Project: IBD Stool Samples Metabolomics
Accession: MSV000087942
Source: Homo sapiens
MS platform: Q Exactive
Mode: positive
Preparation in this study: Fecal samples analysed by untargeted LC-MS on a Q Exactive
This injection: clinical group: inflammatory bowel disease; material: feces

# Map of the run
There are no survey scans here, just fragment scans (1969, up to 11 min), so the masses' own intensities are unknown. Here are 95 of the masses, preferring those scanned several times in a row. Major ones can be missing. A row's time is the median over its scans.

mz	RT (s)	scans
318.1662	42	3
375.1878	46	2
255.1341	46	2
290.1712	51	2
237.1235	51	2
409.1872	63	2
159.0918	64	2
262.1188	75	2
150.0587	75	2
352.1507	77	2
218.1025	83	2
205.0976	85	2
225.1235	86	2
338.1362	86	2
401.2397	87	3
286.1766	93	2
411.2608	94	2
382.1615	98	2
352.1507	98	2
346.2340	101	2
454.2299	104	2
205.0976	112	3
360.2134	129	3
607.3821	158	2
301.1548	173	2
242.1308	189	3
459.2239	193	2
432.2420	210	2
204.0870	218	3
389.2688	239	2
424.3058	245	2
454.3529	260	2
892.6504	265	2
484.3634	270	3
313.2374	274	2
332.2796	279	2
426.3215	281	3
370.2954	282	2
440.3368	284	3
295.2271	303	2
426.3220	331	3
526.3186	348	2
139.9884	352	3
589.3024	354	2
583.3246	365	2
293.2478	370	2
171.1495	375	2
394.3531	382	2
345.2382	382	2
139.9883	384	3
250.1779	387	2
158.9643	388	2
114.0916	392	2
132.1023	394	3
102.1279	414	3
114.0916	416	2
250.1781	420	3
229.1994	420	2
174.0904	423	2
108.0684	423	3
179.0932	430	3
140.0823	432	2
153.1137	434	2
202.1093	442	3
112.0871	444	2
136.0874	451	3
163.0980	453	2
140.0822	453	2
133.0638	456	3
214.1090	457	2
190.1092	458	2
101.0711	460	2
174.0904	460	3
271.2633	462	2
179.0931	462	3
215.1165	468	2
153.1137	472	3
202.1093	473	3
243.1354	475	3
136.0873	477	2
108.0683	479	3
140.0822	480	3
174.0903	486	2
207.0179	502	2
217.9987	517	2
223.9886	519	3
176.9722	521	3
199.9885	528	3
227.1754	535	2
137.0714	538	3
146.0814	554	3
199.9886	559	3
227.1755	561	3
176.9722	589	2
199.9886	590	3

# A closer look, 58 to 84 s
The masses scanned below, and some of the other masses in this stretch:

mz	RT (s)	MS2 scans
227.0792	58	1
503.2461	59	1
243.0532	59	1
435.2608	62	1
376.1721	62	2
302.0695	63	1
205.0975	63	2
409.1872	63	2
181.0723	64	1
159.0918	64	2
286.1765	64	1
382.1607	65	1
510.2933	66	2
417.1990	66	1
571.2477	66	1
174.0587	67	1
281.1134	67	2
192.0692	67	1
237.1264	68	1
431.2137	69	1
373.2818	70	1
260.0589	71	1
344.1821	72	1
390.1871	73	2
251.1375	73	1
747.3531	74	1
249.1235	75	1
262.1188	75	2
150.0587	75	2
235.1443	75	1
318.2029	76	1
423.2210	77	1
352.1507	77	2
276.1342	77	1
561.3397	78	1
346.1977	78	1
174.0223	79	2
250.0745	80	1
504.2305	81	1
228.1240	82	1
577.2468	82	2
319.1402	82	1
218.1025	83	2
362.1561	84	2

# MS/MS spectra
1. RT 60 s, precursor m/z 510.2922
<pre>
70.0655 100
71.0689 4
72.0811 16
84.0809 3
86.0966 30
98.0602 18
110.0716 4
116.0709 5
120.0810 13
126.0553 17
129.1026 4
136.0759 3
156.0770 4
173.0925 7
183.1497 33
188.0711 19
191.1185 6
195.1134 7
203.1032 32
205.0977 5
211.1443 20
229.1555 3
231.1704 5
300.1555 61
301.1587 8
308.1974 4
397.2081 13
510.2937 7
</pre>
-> Likely formula C24H39N5O7 ([M+H]+, ion C24H40N5O7+). (p = 0.92).
Peaks:
- 70.0655 = C4H8N+
- 72.0811 = C4H10N+
- 86.0966 = C5H12N+
- 98.0602 = C5H8NO+
- 110.0716 = C5H8N3+
- 116.0709 = C5H10NO2+
- 120.0810 = C8H10N+
- 126.0553 = C6H8NO2+
- 156.0770 = C6H10N3O2+
- 173.0925 = C7H13N2O3+
- 183.1497 = C10H19N2O+
- 188.0711 = C11H10NO2+
- 191.1185 = C11H15N2O+
- 195.1134 = C10H15N2O2+
- 203.1032 = C8H15N2O4+
- 205.0977 = C11H13N2O2+
- 211.1443 = C11H19N2O2+
- 231.1704 = C11H23N2O3+
- 300.1555 = C13H22N3O5+
- 397.2081 = C18H29N4O6+
- 510.2937 = C24H40N5O7+ precursor

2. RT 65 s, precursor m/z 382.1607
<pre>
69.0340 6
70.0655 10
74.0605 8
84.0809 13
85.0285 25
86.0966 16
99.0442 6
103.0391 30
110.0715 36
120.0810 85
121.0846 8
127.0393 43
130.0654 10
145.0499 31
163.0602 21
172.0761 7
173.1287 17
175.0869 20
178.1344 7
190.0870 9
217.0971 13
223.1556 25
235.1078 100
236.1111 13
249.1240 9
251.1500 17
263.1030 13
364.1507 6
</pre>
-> Tentative composition C17H24N3O7+. (p = 0.83).
Possible structures for C17H23N3O7 [M+H]+ (probability):
- Asp-Phe-Thr, CC(O)C(NC(=O)C(Cc1ccccc1)NC(=O)C(N)CC(=O)O)C(=O)O, p=20%
- Phe-Asp-Thr, CC(O)C(NC(=O)C(CC(=O)O)NC(=O)C(N)Cc1ccccc1)C(=O)O, p=9%
- Phe-Ser-Glu, NC(Cc1ccccc1)C(=O)NC(CO)C(=O)NC(CCC(=O)O)C(=O)O, p=4%
- none of these, p=67%
Peaks:
- 69.0340 = C4H5O+
- 70.0655 = C4H8N+
- 74.0605 = C3H8NO+
- 84.0809 = C5H10N+
- 85.0285 = C4H5O2+
- 86.0966 = C5H12N+
- 99.0442 = C5H7O2+
- 103.0391 = C4H7O3+
- 110.0715 = C5H8N3+
- 120.0810 = C8H10N+
- 127.0393 = C6H7O3+
- 130.0654 = C9H8N+
- 145.0499 = C6H9O4+
- 163.0602 = C6H11O5+
- 172.0761 = C11H10NO+
- 173.1287 = C8H17N2O2+
- 175.0869 = C10H11N2O+
- 178.1344 = C10H16N3+
- 190.0870 = C11H12NO2+
- 217.0971 = C12H13N2O2+
- 235.1078 = C12H15N2O3+
- 249.1240 = C13H17N2O3+
- 263.1030 = C13H15N2O4+
- 364.1507 = C17H22N3O6+

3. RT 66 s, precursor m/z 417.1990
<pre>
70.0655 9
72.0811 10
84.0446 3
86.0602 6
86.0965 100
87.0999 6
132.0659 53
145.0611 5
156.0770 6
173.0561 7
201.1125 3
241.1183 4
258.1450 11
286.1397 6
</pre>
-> Likely formula C17H28N4O8 ([M+H]+, ion C17H29N4O8+). (p = 0.97).
Possible structures for C17H28N4O8 [M+H]+ (probability):
- CCC(C)C(NC(=O)C(CC(=O)O)NC(=O)CN)C(=O)N1CC(O)CC1C(=O)O (in silico), p=15%
- CC(C)CC(NC(=O)C(CC(=O)O)NC(=O)CN)C(=O)N1CC(O)CC1C(=O)O (in silico), p=4%
- none of these, p=81%
Peaks:
- 70.0655 = C4H8N+
- 72.0811 = C4H10N+
- 86.0602 = C4H8NO+
- 86.0965 = C5H12N+
- 132.0659 = C5H10NO3+
- 145.0611 = C5H9N2O3+
- 156.0770 = C6H10N3O2+
- 173.0561 = C6H9N2O4+
- 241.1183 = C11H17N2O4+
- 258.1450 = C11H20N3O4+
- 286.1397 = C12H20N3O5+

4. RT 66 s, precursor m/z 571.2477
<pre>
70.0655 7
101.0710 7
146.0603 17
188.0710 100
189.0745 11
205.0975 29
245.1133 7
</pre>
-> By mass alone: 101.0710 C4H9N2O+, 70.0655 C4H8N+. No confident formula. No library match.

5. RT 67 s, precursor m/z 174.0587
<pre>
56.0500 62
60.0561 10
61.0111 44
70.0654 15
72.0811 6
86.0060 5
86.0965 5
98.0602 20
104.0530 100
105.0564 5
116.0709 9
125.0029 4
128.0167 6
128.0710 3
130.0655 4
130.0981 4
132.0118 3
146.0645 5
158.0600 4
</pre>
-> Composition C7H12NO2S+; not identified further. (p = 1.00).
Peaks:
- 56.0500 = C3H6N+
- 61.0111 = C2H5S+
- 70.0654 = C4H8N+
- 72.0811 = C4H10N+
- 86.0060 = C3H4NS+
- 86.0965 = C5H12N+
- 98.0602 = C5H8NO+
- 104.0530 = C4H10NS+
- 116.0709 = C5H10NO2+
- 128.0167 = C5H6NOS+
- 146.0645 = C6H12NOS+

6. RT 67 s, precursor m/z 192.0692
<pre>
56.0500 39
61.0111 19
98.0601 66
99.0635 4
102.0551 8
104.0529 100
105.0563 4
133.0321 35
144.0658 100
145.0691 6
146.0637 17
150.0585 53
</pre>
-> Putatively N-acetyl-dl-methionine (C7H13NO3S, [M+H]+): CSCCC(NC(C)=O)C(=O)O The spectrum does not separate it from CCCC(=O)NC(CS)C(=O)O.
Peaks:
- 56.0500 = C3H6N+
- 61.0111 = C2H5S+
- 98.0601 = C5H8NO+
- 102.0551 = C4H8NO2+
- 104.0529 = C4H10NS+
- 133.0321 = C5H9O2S+
- 144.0658 = C6H10NO3+
- 146.0637 = C6H12NOS+
- 150.0585 = C5H12NO2S+

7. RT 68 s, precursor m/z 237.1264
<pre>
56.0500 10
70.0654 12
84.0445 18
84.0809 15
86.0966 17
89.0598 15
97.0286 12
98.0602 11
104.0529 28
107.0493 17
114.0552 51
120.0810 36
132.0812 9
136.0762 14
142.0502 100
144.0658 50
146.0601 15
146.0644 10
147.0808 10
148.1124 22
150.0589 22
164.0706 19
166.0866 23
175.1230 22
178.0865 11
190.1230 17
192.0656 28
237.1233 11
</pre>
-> By mass alone: 107.0493 C7H7O+, 89.0598 C4H9O2+, 86.0966 C5H12N+, 84.0809 C5H10N+, 70.0654 C4H8N+, 56.0500 C3H6N+. No confident formula. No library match.

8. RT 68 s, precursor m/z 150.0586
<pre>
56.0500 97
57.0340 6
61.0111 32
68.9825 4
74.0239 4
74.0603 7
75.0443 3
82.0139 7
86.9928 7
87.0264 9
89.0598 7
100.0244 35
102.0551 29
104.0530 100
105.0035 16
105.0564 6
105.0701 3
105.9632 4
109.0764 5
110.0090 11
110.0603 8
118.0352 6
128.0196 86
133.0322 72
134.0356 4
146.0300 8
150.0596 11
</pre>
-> Composition C5H12NO2S+; not identified further. May be an in-source fragment. (p = 1.00).
Peaks:
- 56.0500 = C3H6N+
- 57.0340 = C3H5O+
- 61.0111 = C2H5S+
- 74.0239 = C2H4NO2+
- 74.0603 = C3H8NO+
- 87.0264 = C4H7S+
- 89.0598 = C4H9O2+
- 102.0551 = C4H8NO2+
- 104.0530 = C4H10NS+
- 133.0322 = C5H9O2S+
- 150.0596 = C5H12NO2S+ precursor

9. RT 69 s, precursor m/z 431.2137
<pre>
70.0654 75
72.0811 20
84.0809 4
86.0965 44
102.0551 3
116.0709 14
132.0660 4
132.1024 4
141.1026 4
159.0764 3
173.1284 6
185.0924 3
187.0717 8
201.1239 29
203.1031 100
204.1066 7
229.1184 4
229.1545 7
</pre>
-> Likely formula C18H30N4O8 ([M+H]+, ion C18H31N4O8+). (p = 0.96).
Possible structures for C18H30N4O8 [M+H]+ (probability):
- CCC(C)C(NC(=O)C(N)CC(=O)O)C(=O)N1CCCC1C(=O)NC(CO)C(=O)O (in silico), p=11%
- CC(C)CC(NC(=O)C(N)CC(=O)O)C(=O)N1CCCC1C(=O)NC(CO)C(=O)O (in silico), p=6%
- none of these, p=83%
Peaks:
- 70.0654 = C4H8N+
- 72.0811 = C4H10N+
- 86.0965 = C5H12N+
- 116.0709 = C5H10NO2+
- 132.0660 = C5H10NO3+
- 173.1284 = C8H17N2O2+
- 187.0717 = C7H11N2O4+
- 201.1239 = C9H17N2O3+
- 203.1031 = C8H15N2O4+
- 229.1184 = C10H17N2O4+
- 229.1545 = C11H21N2O3+

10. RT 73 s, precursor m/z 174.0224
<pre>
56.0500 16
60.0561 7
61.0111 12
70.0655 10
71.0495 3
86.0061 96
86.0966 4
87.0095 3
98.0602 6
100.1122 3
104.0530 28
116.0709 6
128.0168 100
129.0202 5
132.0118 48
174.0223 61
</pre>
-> Composition C6H8NO3S+; not identified further. (p = 0.94).
Possible structures for C6H7NO3S [M+H]+ (probability):
- 7-oxo-4-thia-1-azabicyclo[3.2.0]heptane-2-carboxylic acid, O=C(O)C1CSC2CC(=O)N21, p=17%
- CC(=O)C1=NC(C(=O)O)CS1 (in silico), p=16%
- 7-oxo-4-thia-1-azabicyclo[3.2.0]heptane-3-carboxylic acid, O=C(O)C1CN2C(=O)CC2S1, p=4%
- none of these, p=63%
Peaks:
- 56.0500 = C3H6N+
- 61.0111 = C2H5S+
- 70.0655 = C4H8N+
- 86.0061 = C3H4NS+
- 98.0602 = C5H8NO+
- 128.0168 = C5H6NOS+
- 132.0118 = C4H6NO2S+
- 174.0223 = C6H8NO3S+ precursor

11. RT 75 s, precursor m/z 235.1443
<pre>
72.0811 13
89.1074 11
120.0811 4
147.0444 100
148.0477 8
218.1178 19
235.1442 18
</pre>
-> C13H18N2O2, [M+H]+: Coumaroyl putrescin or an isomer (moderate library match). NCCCCNC(=O)C=Cc1ccc(O)cc1.
Peaks:
- 89.1074 = C4H13N2+
- 147.0444 = C9H7O2+
- 218.1178 = C13H16NO2+
- 235.1442 = C13H19N2O2+ precursor

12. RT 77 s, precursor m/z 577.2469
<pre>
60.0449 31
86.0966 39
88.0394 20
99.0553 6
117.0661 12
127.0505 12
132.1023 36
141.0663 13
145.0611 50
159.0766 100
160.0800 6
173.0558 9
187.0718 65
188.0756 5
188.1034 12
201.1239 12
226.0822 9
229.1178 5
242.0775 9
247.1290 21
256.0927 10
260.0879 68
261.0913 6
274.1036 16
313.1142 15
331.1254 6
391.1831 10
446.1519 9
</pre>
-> Likely formula C22H36N6O12 ([M+H]+, ion C22H37N6O12+). (p = 0.99).
Peaks:
- 60.0449 = C2H6NO+
- 86.0966 = C5H12N+
- 88.0394 = C3H6NO2+
- 99.0553 = C4H7N2O+
- 117.0661 = C4H9N2O2+
- 127.0505 = C5H7N2O2+
- 132.1023 = C6H14NO2+
- 141.0663 = C6H9N2O2+
- 145.0611 = C5H9N2O3+
- 159.0766 = C6H11N2O3+
- 173.0558 = C6H9N2O4+
- 187.0718 = C7H11N2O4+
- 188.1034 = C7H14N3O3+
- 201.1239 = C9H17N2O3+
- 226.0822 = C9H12N3O4+
- 229.1178 = C10H17N2O4+
- 242.0775 = C9H12N3O5+
- 247.1290 = C10H19N2O5+
- 256.0927 = C10H14N3O5+
- 260.0879 = C9H14N3O6+
- 274.1036 = C10H16N3O6+
- 331.1254 = C12H19N4O7+
- 446.1519 = C16H24N5O10+

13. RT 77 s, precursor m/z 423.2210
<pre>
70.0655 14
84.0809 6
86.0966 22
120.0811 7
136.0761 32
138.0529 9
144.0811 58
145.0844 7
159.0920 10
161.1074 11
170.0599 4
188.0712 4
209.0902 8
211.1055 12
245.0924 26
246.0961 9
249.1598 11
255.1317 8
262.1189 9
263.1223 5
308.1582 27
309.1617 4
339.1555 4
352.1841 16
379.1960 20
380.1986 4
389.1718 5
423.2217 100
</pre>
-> Likely formula C18H32N4O6 ([M+Na]+, ion C18H32N4NaO6+). This scan alone may not settle the call. (p = 0.86).
Peaks:
- 70.0655 = C4H8N+
- 84.0809 = C5H10N+
- 86.0966 = C5H12N+
- 120.0811 = C8H10N+
- 136.0761 = C8H10NO+
- 138.0529 = C5H9NNaO2+
- 144.0811 = C10H10N+
- 159.0920 = C10H11N2+
- 161.1074 = C10H13N2+
- 170.0599 = C11H8NO+
- 188.0712 = C11H10NO2+
- 209.0902 = C8H14N2NaO3+
- 211.1055 = C8H16N2NaO3+
- 249.1598 = C14H21N2O2+
- 255.1317 = C10H20N2NaO4+
- 262.1189 = C13H19NaO4+•
- 263.1223 = C8H20N2NaO6+
- 308.1582 = C13H23N3NaO4+
- 339.1555 = C16H23N2O6+
- 352.1841 = C15H27N3NaO5+
- 379.1960 = C16H28N4NaO5+
- 423.2217 = C18H32N4NaO6+ precursor

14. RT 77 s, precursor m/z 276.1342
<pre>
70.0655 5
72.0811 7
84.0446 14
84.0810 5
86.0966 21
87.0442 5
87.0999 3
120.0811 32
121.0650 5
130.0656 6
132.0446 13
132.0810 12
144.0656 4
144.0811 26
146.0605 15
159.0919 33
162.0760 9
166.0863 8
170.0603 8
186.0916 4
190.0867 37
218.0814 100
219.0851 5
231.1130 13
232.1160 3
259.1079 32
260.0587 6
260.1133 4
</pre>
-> Likely formula C14H17N3O3 ([M+H]+, ion C14H18N3O3+). (p = 0.92). Class: Carboxylic acids and derivatives.
Possible structures for C14H17N3O3 [M+H]+ (probability):
- tryptophylalanine, CC(NC(=O)C(N)Cc1c[nH]c2ccccc12)C(=O)O, p=45%
- Alanyl-tryptophan, CC(N)C(=O)NC(Cc1c[nH]c2ccccc12)C(=O)O, p=27%
- none of these, p=28%
Peaks:
- 70.0655 = C4H8N+
- 72.0811 = C4H10N+
- 84.0446 = C4H6NO+
- 84.0810 = C5H10N+
- 86.0966 = C5H12N+
- 87.0442 = C4H7O2+
- 120.0811 = C8H10N+
- 121.0650 = C8H9O+
- 130.0656 = C9H8N+
- 132.0446 = C8H6NO+
- 132.0810 = C9H10N+
- 144.0656 = C6H10NO3+
- 144.0811 = C10H10N+
- 146.0605 = C9H8NO+
- 159.0919 = C10H11N2+
- 166.0863 = C9H12NO2+
- 170.0603 = C11H8NO+
- 190.0867 = C11H12NO2+
- 218.0814 = C12H12NO3+
- 231.1130 = C13H15N2O2+
- 259.1079 = C14H15N2O3+

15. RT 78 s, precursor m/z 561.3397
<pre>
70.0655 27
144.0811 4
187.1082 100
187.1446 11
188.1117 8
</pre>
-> By mass alone: 70.0655 C4H8N+. Tentative formulas, best first: C27H49N2O10+, score 0.24. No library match.

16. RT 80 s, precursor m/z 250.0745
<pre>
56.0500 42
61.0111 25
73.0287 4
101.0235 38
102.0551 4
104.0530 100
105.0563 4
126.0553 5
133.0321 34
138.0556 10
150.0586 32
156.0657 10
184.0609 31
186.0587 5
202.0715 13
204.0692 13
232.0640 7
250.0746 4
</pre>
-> [M+H]+ of C9H15NO5S, probably N-succinyl methionine, CSCCC(NC(=O)CCC(=O)O)C(=O)O. (p = 0.76).
Possible structures for C9H15NO5S [M+H]+ (probability):
- N-succinyl methionine, CSCCC(NC(=O)CCC(=O)O)C(=O)O, p=76%
- none of these, p=24%
Peaks:
- 56.0500 = C3H6N+
- 61.0111 = C2H5S+
- 73.0287 = C3H5O2+
- 101.0235 = C4H5O3+ (piece *C(=O)CCC(=O)O)
- 102.0551 = C4H8NO2+
- 104.0530 = C4H10NS+
- 126.0553 = C6H8NO2+
- 133.0321 = C5H9O2S+ (piece *C(CCSC)C(=O)O)
- 138.0556 = C7H8NO2+
- 150.0586 = C5H12NO2S+ (piece *NC(CCSC)C(=O)O)
- 156.0657 = C7H10NO3+
- 184.0609 = C8H10NO4+
- 186.0587 = C8H12NO2S+
- 202.0715 = C8H12NO5+
- 204.0692 = C8H14NO3S+
- 232.0640 = C9H14NO4S+
- 250.0746 = C9H16NO5S+ precursor

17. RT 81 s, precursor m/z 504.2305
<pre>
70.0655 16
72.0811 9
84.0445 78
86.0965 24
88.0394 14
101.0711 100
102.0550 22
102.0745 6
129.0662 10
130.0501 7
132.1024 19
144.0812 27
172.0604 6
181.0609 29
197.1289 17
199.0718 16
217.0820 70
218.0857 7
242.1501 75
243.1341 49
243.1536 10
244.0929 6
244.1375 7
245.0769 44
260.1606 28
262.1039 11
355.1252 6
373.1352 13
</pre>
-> Likely formula C20H33N5O10 ([M+H]+, ion C20H34N5O10+). (p = 0.99).
Possible structures for C20H33N5O10 [M+H]+ (probability):
- CC(C)CC(NC(=O)C(CCC(N)=O)NC(=O)C(CCC(=O)O)NC(=O)C(N)CC(=O)O)C(=O)O (in silico), p=15%
- CCC(C)C(NC(=O)C(CCC(N)=O)NC(=O)C(CCC(=O)O)NC(=O)C(N)CC(=O)O)C(=O)O (in silico), p=3%
- none of these, p=82%
Peaks:
- 70.0655 = C4H8N+
- 72.0811 = C4H10N+
- 84.0445 = C4H6NO+
- 86.0965 = C5H12N+
- 88.0394 = C3H6NO2+
- 101.0711 = C4H9N2O+
- 102.0550 = C4H8NO2+
- 129.0662 = C5H9N2O2+
- 130.0501 = C5H8NO3+
- 132.1024 = C6H14NO2+
- 144.0812 = C10H10N+
- 172.0604 = C7H10NO4+
- 181.0609 = C8H9N2O3+
- 197.1289 = C10H17N2O2+
- 199.0718 = C8H11N2O4+
- 217.0820 = C8H13N2O5+
- 242.1501 = C11H20N3O3+
- 243.1341 = C11H19N2O4+
- 244.0929 = C9H14N3O5+
- 245.0769 = C9H13N2O6+
- 260.1606 = C11H22N3O4+
- 262.1039 = C9H16N3O6+
- 355.1252 = C14H19N4O7+
- 373.1352 = C14H21N4O8+

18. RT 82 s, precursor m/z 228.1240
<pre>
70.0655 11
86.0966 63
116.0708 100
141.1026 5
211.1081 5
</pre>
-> Composition C11H18NO4+; not identified further. (p = 0.94).
Peaks:
- 70.0655 = C4H8N+
- 86.0966 = C5H12N+
- 116.0708 = C5H10NO2+

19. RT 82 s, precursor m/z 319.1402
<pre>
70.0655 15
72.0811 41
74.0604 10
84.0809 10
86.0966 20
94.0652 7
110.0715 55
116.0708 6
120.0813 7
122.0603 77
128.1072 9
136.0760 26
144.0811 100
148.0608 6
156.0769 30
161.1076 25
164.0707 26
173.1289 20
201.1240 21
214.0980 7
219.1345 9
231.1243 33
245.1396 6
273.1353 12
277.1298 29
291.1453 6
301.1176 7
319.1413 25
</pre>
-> Likely formula C15H18N4O4 ([M+H]+, ion C15H19N4O4+). (p = 0.80).
Possible structures for C15H18N4O4 [M+H]+ (probability):
- YH dipeptide, NC(Cc1ccc(O)cc1)C(=O)NC(Cc1cnc[nH]1)C(=O)O, p=23%
- histidyltyrosine, NC(Cc1cnc[nH]1)C(=O)NC(Cc1ccc(O)cc1)C(=O)O, p=6%
- none of these, p=71%
Peaks:
- 70.0655 = C4H8N+
- 72.0811 = C4H10N+
- 74.0604 = C3H8NO+
- 84.0809 = C5H10N+
- 86.0966 = C5H12N+
- 94.0652 = C6H8N+
- 110.0715 = C5H8N3+
- 116.0708 = C5H10NO2+
- 120.0813 = C8H10N+
- 122.0603 = C7H8NO+
- 128.1072 = C7H14NO+
- 136.0760 = C8H10NO+
- 144.0811 = C10H10N+
- 148.0608 = C5H10NO4+
- 156.0769 = C6H10N3O2+
- 161.1076 = C10H13N2+
- 164.0707 = C9H10NO2+
- 214.0980 = C12H12N3O+
- 231.1243 = C12H15N4O+
- 245.1396 = C13H17N4O+
- 273.1353 = C14H17N4O2+
- 277.1298 = C13H17N4O3+
- 291.1453 = C14H19N4O3+
- 319.1413 = C15H19N4O4+ precursor

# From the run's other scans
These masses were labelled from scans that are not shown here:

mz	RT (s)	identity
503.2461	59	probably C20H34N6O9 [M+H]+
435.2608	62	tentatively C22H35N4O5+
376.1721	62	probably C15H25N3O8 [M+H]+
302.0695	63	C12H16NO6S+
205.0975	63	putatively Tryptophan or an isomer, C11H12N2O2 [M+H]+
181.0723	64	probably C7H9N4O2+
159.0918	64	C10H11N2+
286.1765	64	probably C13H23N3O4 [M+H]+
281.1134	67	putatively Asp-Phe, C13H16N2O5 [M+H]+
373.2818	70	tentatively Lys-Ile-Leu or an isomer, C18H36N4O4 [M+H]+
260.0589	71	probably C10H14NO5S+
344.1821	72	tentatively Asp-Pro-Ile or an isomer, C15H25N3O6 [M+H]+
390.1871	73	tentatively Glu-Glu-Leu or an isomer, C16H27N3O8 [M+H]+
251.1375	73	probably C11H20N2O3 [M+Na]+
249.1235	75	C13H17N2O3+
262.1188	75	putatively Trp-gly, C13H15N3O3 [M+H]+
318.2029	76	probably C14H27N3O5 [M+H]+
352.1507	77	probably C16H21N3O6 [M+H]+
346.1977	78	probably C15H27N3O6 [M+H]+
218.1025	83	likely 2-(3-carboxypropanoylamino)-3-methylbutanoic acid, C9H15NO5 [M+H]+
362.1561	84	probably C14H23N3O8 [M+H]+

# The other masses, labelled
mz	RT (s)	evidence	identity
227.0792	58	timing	probably [M+Na]+ of the molecule that gives 205.0975 (putatively Tryptophan or an isomer)
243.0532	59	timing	probably [M+K]+ of the molecule that gives 205.0975 (putatively Tryptophan or an isomer)
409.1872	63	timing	probably [2M+H]+ of the molecule that gives 205.0975 (putatively Tryptophan or an isomer)
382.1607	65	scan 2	tentatively C17H24N3O7+
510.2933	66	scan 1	probably C24H39N5O7 [M+H]+
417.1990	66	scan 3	probably C17H28N4O8 [M+H]+
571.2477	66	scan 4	unknown
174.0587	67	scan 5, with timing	probably [M+H-H2O]+ of the molecule that gives 192.0692 (putatively N-acetyl-dl-methionine or an isomer)
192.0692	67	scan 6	putatively N-acetyl-dl-methionine or an isomer, C7H13NO3S [M+H]+
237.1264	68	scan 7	unknown
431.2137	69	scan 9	probably C18H30N4O8 [M+H]+
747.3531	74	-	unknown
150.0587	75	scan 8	C5H12NO2S+
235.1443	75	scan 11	tentatively Coumaroyl putrescin or an isomer, C13H18N2O2 [M+H]+
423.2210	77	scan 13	probably C18H32N4O6 [M+Na]+
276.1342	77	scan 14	probably C14H17N3O3 [M+H]+
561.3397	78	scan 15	unknown
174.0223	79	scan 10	C6H8NO3S+
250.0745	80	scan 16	likely N-succinyl methionine, C9H15NO5S [M+H]+
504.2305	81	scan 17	probably C20H33N5O10 [M+H]+
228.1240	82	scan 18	C11H18NO4+
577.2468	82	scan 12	probably C22H36N6O12 [M+H]+
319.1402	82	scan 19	probably C15H18N4O4 [M+H]+

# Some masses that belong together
- At 63 s, 4 masses probably come from one molecule, putatively Tryptophan or an isomer (C11H12N2O2): 205.0975 [M+H]+, 227.0792 [M+Na]+, 243.0532 [M+K]+ and 409.1872 [2M+H]+.
- At 67 s, 2 masses probably come from one molecule, putatively N-acetyl-dl-methionine or an isomer (C7H13NO3S): 192.0692 [M+H]+ and 174.0587 [M+H-H2O]+.